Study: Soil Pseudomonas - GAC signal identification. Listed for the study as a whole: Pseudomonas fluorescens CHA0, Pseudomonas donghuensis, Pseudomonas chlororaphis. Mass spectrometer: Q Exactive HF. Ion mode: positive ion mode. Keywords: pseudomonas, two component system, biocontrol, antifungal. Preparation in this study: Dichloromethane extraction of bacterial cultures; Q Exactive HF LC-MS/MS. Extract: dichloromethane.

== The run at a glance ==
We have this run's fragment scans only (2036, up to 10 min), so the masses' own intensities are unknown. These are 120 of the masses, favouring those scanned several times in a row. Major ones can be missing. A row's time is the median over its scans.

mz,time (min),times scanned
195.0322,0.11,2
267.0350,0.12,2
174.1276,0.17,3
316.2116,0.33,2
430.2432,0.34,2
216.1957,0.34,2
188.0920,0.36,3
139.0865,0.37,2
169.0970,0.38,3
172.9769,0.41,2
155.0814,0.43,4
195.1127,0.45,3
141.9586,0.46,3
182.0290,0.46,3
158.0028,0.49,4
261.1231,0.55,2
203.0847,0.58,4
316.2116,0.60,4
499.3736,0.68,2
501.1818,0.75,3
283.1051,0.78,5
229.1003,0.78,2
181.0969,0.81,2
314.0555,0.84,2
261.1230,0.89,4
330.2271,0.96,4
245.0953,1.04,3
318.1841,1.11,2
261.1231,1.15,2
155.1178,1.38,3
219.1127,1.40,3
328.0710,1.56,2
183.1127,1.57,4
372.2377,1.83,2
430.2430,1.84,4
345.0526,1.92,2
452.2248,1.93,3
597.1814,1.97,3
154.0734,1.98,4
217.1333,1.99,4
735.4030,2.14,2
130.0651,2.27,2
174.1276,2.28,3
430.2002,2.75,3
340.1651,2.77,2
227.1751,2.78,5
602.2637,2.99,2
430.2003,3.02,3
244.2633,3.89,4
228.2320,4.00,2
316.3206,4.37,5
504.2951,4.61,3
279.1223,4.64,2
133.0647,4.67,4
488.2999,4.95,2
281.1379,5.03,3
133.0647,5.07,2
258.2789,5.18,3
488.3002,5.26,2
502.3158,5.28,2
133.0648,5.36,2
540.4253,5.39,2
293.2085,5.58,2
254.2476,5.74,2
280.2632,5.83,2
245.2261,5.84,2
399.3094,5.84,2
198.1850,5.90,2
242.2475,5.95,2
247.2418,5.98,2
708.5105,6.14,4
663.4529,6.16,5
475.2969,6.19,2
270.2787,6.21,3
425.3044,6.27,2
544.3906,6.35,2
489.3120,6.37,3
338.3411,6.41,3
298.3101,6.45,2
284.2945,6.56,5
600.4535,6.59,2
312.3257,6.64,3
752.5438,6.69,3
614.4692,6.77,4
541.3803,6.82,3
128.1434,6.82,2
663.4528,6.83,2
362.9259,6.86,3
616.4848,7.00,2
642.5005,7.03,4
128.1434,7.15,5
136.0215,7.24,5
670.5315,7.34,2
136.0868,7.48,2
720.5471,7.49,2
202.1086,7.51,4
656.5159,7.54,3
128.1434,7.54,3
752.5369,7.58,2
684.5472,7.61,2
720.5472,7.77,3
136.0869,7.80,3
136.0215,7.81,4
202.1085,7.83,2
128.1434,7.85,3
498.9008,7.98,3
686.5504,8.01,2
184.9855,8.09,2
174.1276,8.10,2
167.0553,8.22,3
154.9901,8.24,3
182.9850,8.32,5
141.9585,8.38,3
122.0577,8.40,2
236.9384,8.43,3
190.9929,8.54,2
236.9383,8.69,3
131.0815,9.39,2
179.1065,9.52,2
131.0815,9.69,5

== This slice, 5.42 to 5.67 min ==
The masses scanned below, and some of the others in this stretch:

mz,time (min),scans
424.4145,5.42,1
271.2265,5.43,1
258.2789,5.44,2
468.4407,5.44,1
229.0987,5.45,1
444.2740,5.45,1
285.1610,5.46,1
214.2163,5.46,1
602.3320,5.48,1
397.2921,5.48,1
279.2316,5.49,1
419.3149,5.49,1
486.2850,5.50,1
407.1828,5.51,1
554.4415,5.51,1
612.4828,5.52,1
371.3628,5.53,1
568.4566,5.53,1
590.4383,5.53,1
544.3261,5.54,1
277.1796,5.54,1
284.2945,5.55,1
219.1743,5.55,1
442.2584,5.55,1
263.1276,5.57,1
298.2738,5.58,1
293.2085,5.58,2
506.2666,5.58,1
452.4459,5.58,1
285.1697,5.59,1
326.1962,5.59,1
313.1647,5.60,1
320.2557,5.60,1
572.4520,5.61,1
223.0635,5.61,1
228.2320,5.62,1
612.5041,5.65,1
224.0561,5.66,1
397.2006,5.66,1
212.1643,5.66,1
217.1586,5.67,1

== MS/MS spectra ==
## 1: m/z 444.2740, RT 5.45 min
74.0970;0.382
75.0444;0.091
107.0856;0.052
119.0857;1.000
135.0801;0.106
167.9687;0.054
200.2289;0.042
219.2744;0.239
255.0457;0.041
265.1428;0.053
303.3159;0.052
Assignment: Candidate ion formulas, none certain: C26H38NO5+ 0.73. If C26H38NO5+: peaks explained: 135.0801 C9H11O+, 119.0857 C9H11+, 107.0856 C8H11+, 75.0444 C3H7O2+, 74.0970 C4H12N+.

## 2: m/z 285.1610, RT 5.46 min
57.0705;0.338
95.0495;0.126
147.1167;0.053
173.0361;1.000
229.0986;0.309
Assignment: Likely formula C15H25O3P ([M+H]+, ion C15H26O3P+). Class: Benzene and substituted derivatives.
Possible structures for C15H25O3P [M+H]+ (probability):
(2,4-ditert-butylphenoxy)-methylphosphinic acid, CC(C)(C)c1ccc(OP(C)(=O)O)c(C(C)(C)C)c1 (0.32)
(2,4-ditert-butylphenyl) methyl hydrogen phosphite, COP(O)Oc1ccc(C(C)(C)C)cc1C(C)(C)C (0.18)
none of these (0.50)
Peak formulas, by exact mass:
m/z 57.0705 C4H9+
m/z 147.1167 C11H15+
m/z 173.0361 C7H10O3P+
m/z 229.0986 C11H18O3P+ (loss of C4H8)

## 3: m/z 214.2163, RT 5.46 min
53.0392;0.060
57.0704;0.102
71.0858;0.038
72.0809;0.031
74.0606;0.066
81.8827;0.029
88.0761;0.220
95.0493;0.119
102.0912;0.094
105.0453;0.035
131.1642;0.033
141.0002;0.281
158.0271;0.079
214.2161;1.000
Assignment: Likely formula C13H27NO ([M+H]+, ion C13H28NO+).
Possible structures for C13H27NO [M+H]+ (probability):
Tridecanamide, CCCCCCCCCCCCC(N)=O (0.50)
none of these (0.50)
Peak formulas, by exact mass:
m/z 53.0392 C4H5+
m/z 57.0704 C4H9+
m/z 71.0858 C5H11+
m/z 72.0809 C4H10N+
m/z 74.0606 C3H8NO+
m/z 88.0761 C4H10NO+
m/z 102.0912 C5H12NO+
m/z 214.2161 C13H28NO+ (precursor)

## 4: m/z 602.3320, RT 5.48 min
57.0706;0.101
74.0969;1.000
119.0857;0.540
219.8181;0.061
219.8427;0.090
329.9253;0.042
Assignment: Candidate ion formulas, none certain: C33H48NO9+ 0.53. If C33H48NO9+: assigned product ions: 119.0857 C9H11+, 57.0706 C4H9+.

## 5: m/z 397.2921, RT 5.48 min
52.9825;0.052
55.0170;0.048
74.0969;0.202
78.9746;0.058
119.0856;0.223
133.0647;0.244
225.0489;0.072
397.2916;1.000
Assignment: By mass alone: 133.0647 C9H9O+, 119.0856 C9H11+, 74.0969 C4H12N+.

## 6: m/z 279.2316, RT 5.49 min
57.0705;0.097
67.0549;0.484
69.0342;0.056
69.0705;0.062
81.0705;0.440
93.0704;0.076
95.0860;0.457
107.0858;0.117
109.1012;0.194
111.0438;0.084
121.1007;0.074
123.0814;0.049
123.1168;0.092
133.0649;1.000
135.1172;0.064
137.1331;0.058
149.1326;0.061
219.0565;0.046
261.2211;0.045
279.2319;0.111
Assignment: Ion formula C18H31O2+; adduct and structure open. Class: Fatty Acyls.
Peak formulas, by exact mass:
m/z 57.0705 C4H9+
m/z 67.0549 C5H7+
m/z 69.0342 C4H5O+
m/z 69.0705 C5H9+
m/z 81.0705 C6H9+
m/z 93.0704 C7H9+
m/z 95.0860 C7H11+
m/z 107.0858 C8H11+
m/z 109.1012 C8H13+
m/z 111.0438 C6H7O2+
m/z 121.1007 C9H13+
m/z 123.0814 C8H11O+
m/z 123.1168 C9H15+
m/z 133.0649 C9H9O+
m/z 135.1172 C10H15+
m/z 137.1331 C10H17+
m/z 149.1326 C11H17+
m/z 261.2211 C18H29O+ (loss of H2O)
m/z 279.2319 C18H31O2+ (precursor)

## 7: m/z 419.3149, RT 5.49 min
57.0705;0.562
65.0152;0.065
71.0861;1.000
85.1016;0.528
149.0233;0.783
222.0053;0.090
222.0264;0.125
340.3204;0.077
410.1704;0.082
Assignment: Likely formula C26H42O4 ([M+H]+, ion C26H43O4+). Class: Benzene and substituted derivatives.
Peak formulas, by exact mass:
m/z 57.0705 C4H9+
m/z 71.0861 C5H11+
m/z 85.1016 C6H13+
m/z 149.0233 C8H5O3+

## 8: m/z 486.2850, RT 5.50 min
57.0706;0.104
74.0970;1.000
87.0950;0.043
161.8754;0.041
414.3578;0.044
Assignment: Candidate ion formulas, none certain: C28H40NO6+ 0.23. By mass alone: 74.0970 C4H12N+.

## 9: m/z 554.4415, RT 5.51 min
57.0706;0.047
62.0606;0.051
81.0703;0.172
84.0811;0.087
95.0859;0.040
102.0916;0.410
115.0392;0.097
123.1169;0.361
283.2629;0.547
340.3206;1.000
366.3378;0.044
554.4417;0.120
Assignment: Ion formula C32H60NO6+; adduct and structure open. Class: Fatty Acyls.
Peak formulas, by exact mass:
m/z 57.0706 C4H9+
m/z 62.0606 C2H8NO+
m/z 81.0703 C6H9+
m/z 84.0811 C5H10N+
m/z 95.0859 C7H11+
m/z 102.0916 C5H12NO+
m/z 115.0392 C5H7O3+
m/z 123.1169 C9H15+
m/z 283.2629 C18H35O2+
m/z 340.3206 C21H42NO2+
m/z 366.3378 C23H44NO2+
m/z 554.4417 C32H60NO6+ (precursor)

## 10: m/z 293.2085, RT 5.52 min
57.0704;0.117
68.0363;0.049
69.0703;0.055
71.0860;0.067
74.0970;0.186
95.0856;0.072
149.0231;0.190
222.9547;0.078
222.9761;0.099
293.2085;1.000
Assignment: Ion formula C16H30NaO3+; adduct and structure open. This ion alone may not settle the call.

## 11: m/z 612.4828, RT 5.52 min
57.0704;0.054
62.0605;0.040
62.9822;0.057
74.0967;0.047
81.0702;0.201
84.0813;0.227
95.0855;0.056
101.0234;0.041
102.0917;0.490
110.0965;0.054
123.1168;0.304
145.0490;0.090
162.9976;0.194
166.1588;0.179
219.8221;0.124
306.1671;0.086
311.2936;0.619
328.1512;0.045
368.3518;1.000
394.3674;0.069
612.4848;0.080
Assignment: Tentative composition C35H66NO7+.
Possible structures for C35H65NO7 [M+H]+ (probability):
CCCCCCCCCCCCCCCCCC(=O)OCCN1C(C)(C)CC(OC(=O)CCC(=O)OCCO)CC1(C)C (in silico) (0.20)
none of these (0.80)
Peak formulas, by exact mass:
m/z 57.0704 C4H9+
m/z 62.0605 C2H8NO+
m/z 74.0967 C4H12N+
m/z 81.0702 C6H9+
m/z 84.0813 C5H10N+
m/z 95.0855 C7H11+
m/z 101.0234 C4H5O3+
m/z 102.0917 C5H12NO+
m/z 110.0965 C7H12N+
m/z 123.1168 C9H15+
m/z 145.0490 C6H9O4+
m/z 166.1588 C11H20N+
m/z 368.3518 C23H46NO2+
m/z 394.3674 C25H48NO2+
m/z 612.4848 C35H66NO7+ (precursor)

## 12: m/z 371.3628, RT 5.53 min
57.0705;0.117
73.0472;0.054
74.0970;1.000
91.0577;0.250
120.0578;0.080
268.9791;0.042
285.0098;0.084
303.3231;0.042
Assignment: Tentative composition C22H47N2O2+.
Peak formulas, by exact mass:
m/z 57.0705 C4H9+
m/z 74.0970 C4H12N+

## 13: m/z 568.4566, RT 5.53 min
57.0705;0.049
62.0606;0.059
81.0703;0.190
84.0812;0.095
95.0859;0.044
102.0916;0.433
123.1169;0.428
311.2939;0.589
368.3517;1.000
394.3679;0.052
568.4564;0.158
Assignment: Likely formula C33H61NO6 ([M+H]+, ion C33H62NO6+).

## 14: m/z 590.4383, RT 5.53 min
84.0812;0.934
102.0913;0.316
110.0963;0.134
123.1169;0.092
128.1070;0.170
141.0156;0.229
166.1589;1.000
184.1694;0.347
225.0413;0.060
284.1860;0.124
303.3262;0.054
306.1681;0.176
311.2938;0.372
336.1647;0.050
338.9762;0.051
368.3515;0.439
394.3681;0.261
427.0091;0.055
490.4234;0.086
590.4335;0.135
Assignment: Comes out with scan 13, and together they fit one molecule, C33H61NO6, as [M+H]+ there and [M+Na]+ here. That would make the ion C33H61NNaO6+.
Peak formulas, by exact mass:
m/z 84.0812 C5H10N+
m/z 102.0913 C5H12NO+
m/z 110.0963 C7H12N+
m/z 123.1169 C9H15+
m/z 128.1070 C7H14NO+
m/z 141.0156 C4H6NaO4+
m/z 166.1589 C11H20N+
m/z 184.1694 C11H22NO+
m/z 284.1860 C15H26NO4+
m/z 306.1681 C15H25NNaO4+
m/z 394.3681 C25H48NO2+
m/z 490.4234 C29H57NNaO3+
m/z 590.4335 C33H61NNaO6+ (precursor)

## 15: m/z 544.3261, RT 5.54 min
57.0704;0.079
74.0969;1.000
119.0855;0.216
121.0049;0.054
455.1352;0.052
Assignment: Candidate ion formulas, none certain: C31H46NO7+ 0.69. If C31H46NO7+: fragments: 119.0855 C9H11+, 74.0969 C4H12N+, 57.0704 C4H9+.

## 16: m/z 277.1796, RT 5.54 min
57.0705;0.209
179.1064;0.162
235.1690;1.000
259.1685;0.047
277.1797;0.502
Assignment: Ion formula C17H25O3+; adduct and structure open.
Peak formulas, by exact mass:
m/z 57.0705 C4H9+
m/z 179.1064 C11H15O2+ (loss of C6H10O)
m/z 235.1690 C15H23O2+ (loss of C2H2O)
m/z 277.1797 C17H25O3+ (precursor)

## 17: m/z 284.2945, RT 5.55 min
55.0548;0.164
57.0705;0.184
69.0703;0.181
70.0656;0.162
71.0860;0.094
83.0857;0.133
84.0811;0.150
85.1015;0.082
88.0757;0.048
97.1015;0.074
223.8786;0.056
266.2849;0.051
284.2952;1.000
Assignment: Likely formula C18H37NO ([M+H]+, ion C18H38NO+).
Possible structures for C18H37NO [M+H]+ (probability):
N-octadecylidenehydroxylamine, CCCCCCCCCCCCCCCCCC=NO (0.18)
none of these (0.82)
Peak formulas, by exact mass:
m/z 55.0548 C4H7+
m/z 57.0705 C4H9+
m/z 69.0703 C5H9+
m/z 70.0656 C4H8N+
m/z 71.0860 C5H11+
m/z 83.0857 C6H11+
m/z 84.0811 C5H10N+
m/z 85.1015 C6H13+
m/z 88.0757 C4H10NO+
m/z 97.1015 C7H13+
m/z 266.2849 C18H36N+ (loss of H2O)
m/z 284.2952 C18H38NO+ (precursor)

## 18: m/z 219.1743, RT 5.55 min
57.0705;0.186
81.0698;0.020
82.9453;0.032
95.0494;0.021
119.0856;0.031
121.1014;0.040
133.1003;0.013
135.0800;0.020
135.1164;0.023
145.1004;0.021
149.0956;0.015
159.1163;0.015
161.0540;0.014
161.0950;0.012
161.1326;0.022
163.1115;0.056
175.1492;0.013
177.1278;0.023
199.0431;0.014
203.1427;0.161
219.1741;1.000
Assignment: Ion formula C15H23O+; adduct and structure open.
Possible structures (probability):
C=C1C=C(C(C)(C)C)C(=O)C(C(C)(C)C)=C1 as [M+H]+ (0.16)
3,5-Di-tert-butyl-4-hydroxybenzyl alcohol, CC(C)(C)c1cc(CO)cc(C(C)(C)C)c1O as [M+H-H2O]+ (0.11)
3,5-Di-tert-butylbenzaldehyde, CC(C)(C)c1cc(C=O)cc(C(C)(C)C)c1 as [M+H]+ (0.09)
none of these (0.64)
Peak formulas, by exact mass:
m/z 57.0705 C4H9+
m/z 81.0698 C6H9+
m/z 95.0494 C6H7O+
m/z 119.0856 C9H11+
m/z 121.1014 C9H13+ (loss of C6H10O)
m/z 135.0800 C9H11O+ (loss of C6H12)
m/z 135.1164 C10H15+ (loss of C5H8O)
m/z 145.1004 C11H13+ (loss of C4H10O)
m/z 149.0956 C10H13O+ (loss of C5H10)
m/z 159.1163 C12H15+ (loss of C3H8O)
m/z 161.1326 C12H17+ (loss of C3H6O)
m/z 163.1115 C11H15O+ (loss of C4H8)
m/z 175.1492 C13H19+ (loss of C2H4O)
m/z 177.1278 C12H17O+ (loss of C3H6)
m/z 203.1427 C14H19O+ (loss of CH4)
m/z 219.1741 C15H23O+ (precursor)

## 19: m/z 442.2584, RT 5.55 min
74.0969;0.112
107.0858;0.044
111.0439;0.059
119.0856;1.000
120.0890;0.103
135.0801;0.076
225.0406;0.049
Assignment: Candidate ion formulas, none certain: C26H36NO5+ 0.82. If C26H36NO5+: peaks explained: 135.0801 C9H11O+, 119.0856 C9H11+, 111.0439 C6H7O2+, 107.0858 C8H11+, 74.0969 C4H12N+.

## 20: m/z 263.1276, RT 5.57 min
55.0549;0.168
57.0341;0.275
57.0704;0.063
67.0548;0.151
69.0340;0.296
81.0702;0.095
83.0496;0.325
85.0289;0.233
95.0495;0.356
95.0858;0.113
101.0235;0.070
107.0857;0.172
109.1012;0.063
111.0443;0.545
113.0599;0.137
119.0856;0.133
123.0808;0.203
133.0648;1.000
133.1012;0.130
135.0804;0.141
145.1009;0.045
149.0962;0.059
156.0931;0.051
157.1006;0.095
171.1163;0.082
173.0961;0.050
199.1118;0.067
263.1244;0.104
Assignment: Ion formula C15H19O4+; adduct and structure open.
Peak formulas, by exact mass:
m/z 55.0549 C4H7+
m/z 57.0341 C3H5O+
m/z 57.0704 C4H9+
m/z 67.0548 C5H7+
m/z 69.0340 C4H5O+
m/z 81.0702 C6H9+
m/z 83.0496 C5H7O+
m/z 85.0289 C4H5O2+
m/z 95.0495 C6H7O+
m/z 95.0858 C7H11+
m/z 101.0235 C4H5O3+
m/z 107.0857 C8H11+
m/z 109.1012 C8H13+
m/z 111.0443 C6H7O2+
m/z 113.0599 C6H9O2+
m/z 119.0856 C9H11+
m/z 123.0808 C8H11O+
m/z 133.0648 C9H9O+
m/z 133.1012 C10H13+
m/z 135.0804 C9H11O+
m/z 145.1009 C11H13+
m/z 149.0962 C10H13O+
m/z 157.1006 C12H13+
m/z 171.1163 C13H15+ (loss of C2H4O4)
m/z 173.0961 C12H13O+ (loss of C3H6O3)
m/z 199.1118 C14H15O+ (loss of CH2O2 + H2O)

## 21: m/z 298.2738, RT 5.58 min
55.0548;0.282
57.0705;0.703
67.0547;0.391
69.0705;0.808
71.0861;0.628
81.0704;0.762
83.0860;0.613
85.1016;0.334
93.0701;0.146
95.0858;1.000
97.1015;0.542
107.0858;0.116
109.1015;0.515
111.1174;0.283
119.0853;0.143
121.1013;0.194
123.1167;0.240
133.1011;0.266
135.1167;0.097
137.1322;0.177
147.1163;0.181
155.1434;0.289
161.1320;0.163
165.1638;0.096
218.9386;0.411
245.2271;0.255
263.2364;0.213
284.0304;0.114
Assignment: Ion formula C18H36NO2+; adduct and structure open.
Peak formulas, by exact mass:
m/z 55.0548 C4H7+
m/z 57.0705 C4H9+
m/z 67.0547 C5H7+
m/z 69.0705 C5H9+
m/z 71.0861 C5H11+
m/z 81.0704 C6H9+
m/z 83.0860 C6H11+
m/z 85.1016 C6H13+
m/z 93.0701 C7H9+
m/z 95.0858 C7H11+
m/z 97.1015 C7H13+
m/z 107.0858 C8H11+
m/z 109.1015 C8H13+
m/z 111.1174 C8H15+
m/z 119.0853 C9H11+
m/z 121.1013 C9H13+
m/z 123.1167 C9H15+
m/z 133.1011 C10H13+
m/z 135.1167 C10H15+
m/z 137.1322 C10H17+
m/z 147.1163 C11H15+
m/z 155.1434 C10H19O+
m/z 161.1320 C12H17+
m/z 165.1638 C12H21+
m/z 245.2271 C18H29+ (loss of 2 H2O + NH3)
m/z 263.2364 C18H31O+ (loss of H2O + NH3)

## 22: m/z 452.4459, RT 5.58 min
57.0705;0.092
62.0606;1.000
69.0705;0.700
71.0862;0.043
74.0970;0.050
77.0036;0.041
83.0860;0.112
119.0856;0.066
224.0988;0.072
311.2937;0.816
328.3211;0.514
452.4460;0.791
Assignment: Tentatively 2-(2,2,6,6-tetramethylpiperidin-1-yl)ethyl octadecanoate, CCCCCCCCCCCCCCCCCC(=O)OCCN1C(C)(C)CCCC1(C)C or a related isomer (C29H57NO2, [M+H]+). Class: Fatty Acyls.
Peak formulas, by exact mass:
m/z 57.0705 C4H9+
m/z 62.0606 C2H8NO+
m/z 69.0705 C5H9+
m/z 71.0862 C5H11+
m/z 74.0970 C4H12N+
m/z 83.0860 C6H11+
m/z 119.0856 C9H11+
m/z 328.3211 C20H42NO2+
m/z 452.4460 C29H58NO2+ (precursor)

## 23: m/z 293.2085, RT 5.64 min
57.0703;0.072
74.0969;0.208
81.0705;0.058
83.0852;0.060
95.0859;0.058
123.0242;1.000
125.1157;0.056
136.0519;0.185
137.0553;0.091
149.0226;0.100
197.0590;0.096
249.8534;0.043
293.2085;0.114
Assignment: By mass alone: 95.0859 C7H11+, 83.0852 C6H11+, 81.0705 C6H9+, 74.0969 C4H12N+, 57.0703 C4H9+.

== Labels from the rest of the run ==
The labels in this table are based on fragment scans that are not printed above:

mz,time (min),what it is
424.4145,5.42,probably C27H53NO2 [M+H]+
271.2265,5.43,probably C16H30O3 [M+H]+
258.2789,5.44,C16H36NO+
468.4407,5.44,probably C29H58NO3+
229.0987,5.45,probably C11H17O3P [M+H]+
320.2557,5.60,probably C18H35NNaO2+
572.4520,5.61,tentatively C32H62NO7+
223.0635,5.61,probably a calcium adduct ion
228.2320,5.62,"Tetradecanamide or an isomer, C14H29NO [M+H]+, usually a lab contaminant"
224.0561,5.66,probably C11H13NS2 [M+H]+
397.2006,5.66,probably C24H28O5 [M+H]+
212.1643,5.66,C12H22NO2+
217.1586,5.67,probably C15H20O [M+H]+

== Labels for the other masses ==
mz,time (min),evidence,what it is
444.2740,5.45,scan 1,unknown
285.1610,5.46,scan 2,probably C15H25O3P [M+H]+
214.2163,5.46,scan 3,probably C13H27NO [M+H]+
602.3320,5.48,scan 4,unknown
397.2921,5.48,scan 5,unknown
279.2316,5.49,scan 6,C18H31O2+
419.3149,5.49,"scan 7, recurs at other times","probably C26H42O4 [M+H]+ (perhaps background, or a peak's tail)"
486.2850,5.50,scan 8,unknown
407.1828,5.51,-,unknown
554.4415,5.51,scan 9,C32H60NO6+
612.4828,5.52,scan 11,tentatively C35H66NO7+
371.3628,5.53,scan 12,tentatively C22H47N2O2+
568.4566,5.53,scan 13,probably C33H61NO6 [M+H]+
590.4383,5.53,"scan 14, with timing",probably [M+Na]+ of the molecule that gives 568.4566 (C33H61NO6)
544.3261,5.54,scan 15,unknown
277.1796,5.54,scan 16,C17H25O3+
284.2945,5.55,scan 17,probably C18H37NO [M+H]+
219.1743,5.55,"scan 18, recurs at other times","C15H23O+ (perhaps background, or a peak's tail)"
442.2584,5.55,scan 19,unknown
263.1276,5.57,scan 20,C15H19O4+
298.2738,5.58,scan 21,C18H36NO2+
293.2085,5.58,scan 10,probably C16H30NaO3+
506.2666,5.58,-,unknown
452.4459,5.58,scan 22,"tentatively 2-(2,2,6,6-tetramethylpiperidin-1-yl)ethyl octadecanoate or an isomer, C29H57NO2 [M+H]+, usually a lab contaminant"
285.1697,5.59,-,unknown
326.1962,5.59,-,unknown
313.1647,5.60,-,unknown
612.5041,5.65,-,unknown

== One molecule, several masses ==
- At 5.53 min, 2 masses probably come from one molecule, C33H61NO6: 568.4566 [M+H]+ and 590.4383 [M+Na]+.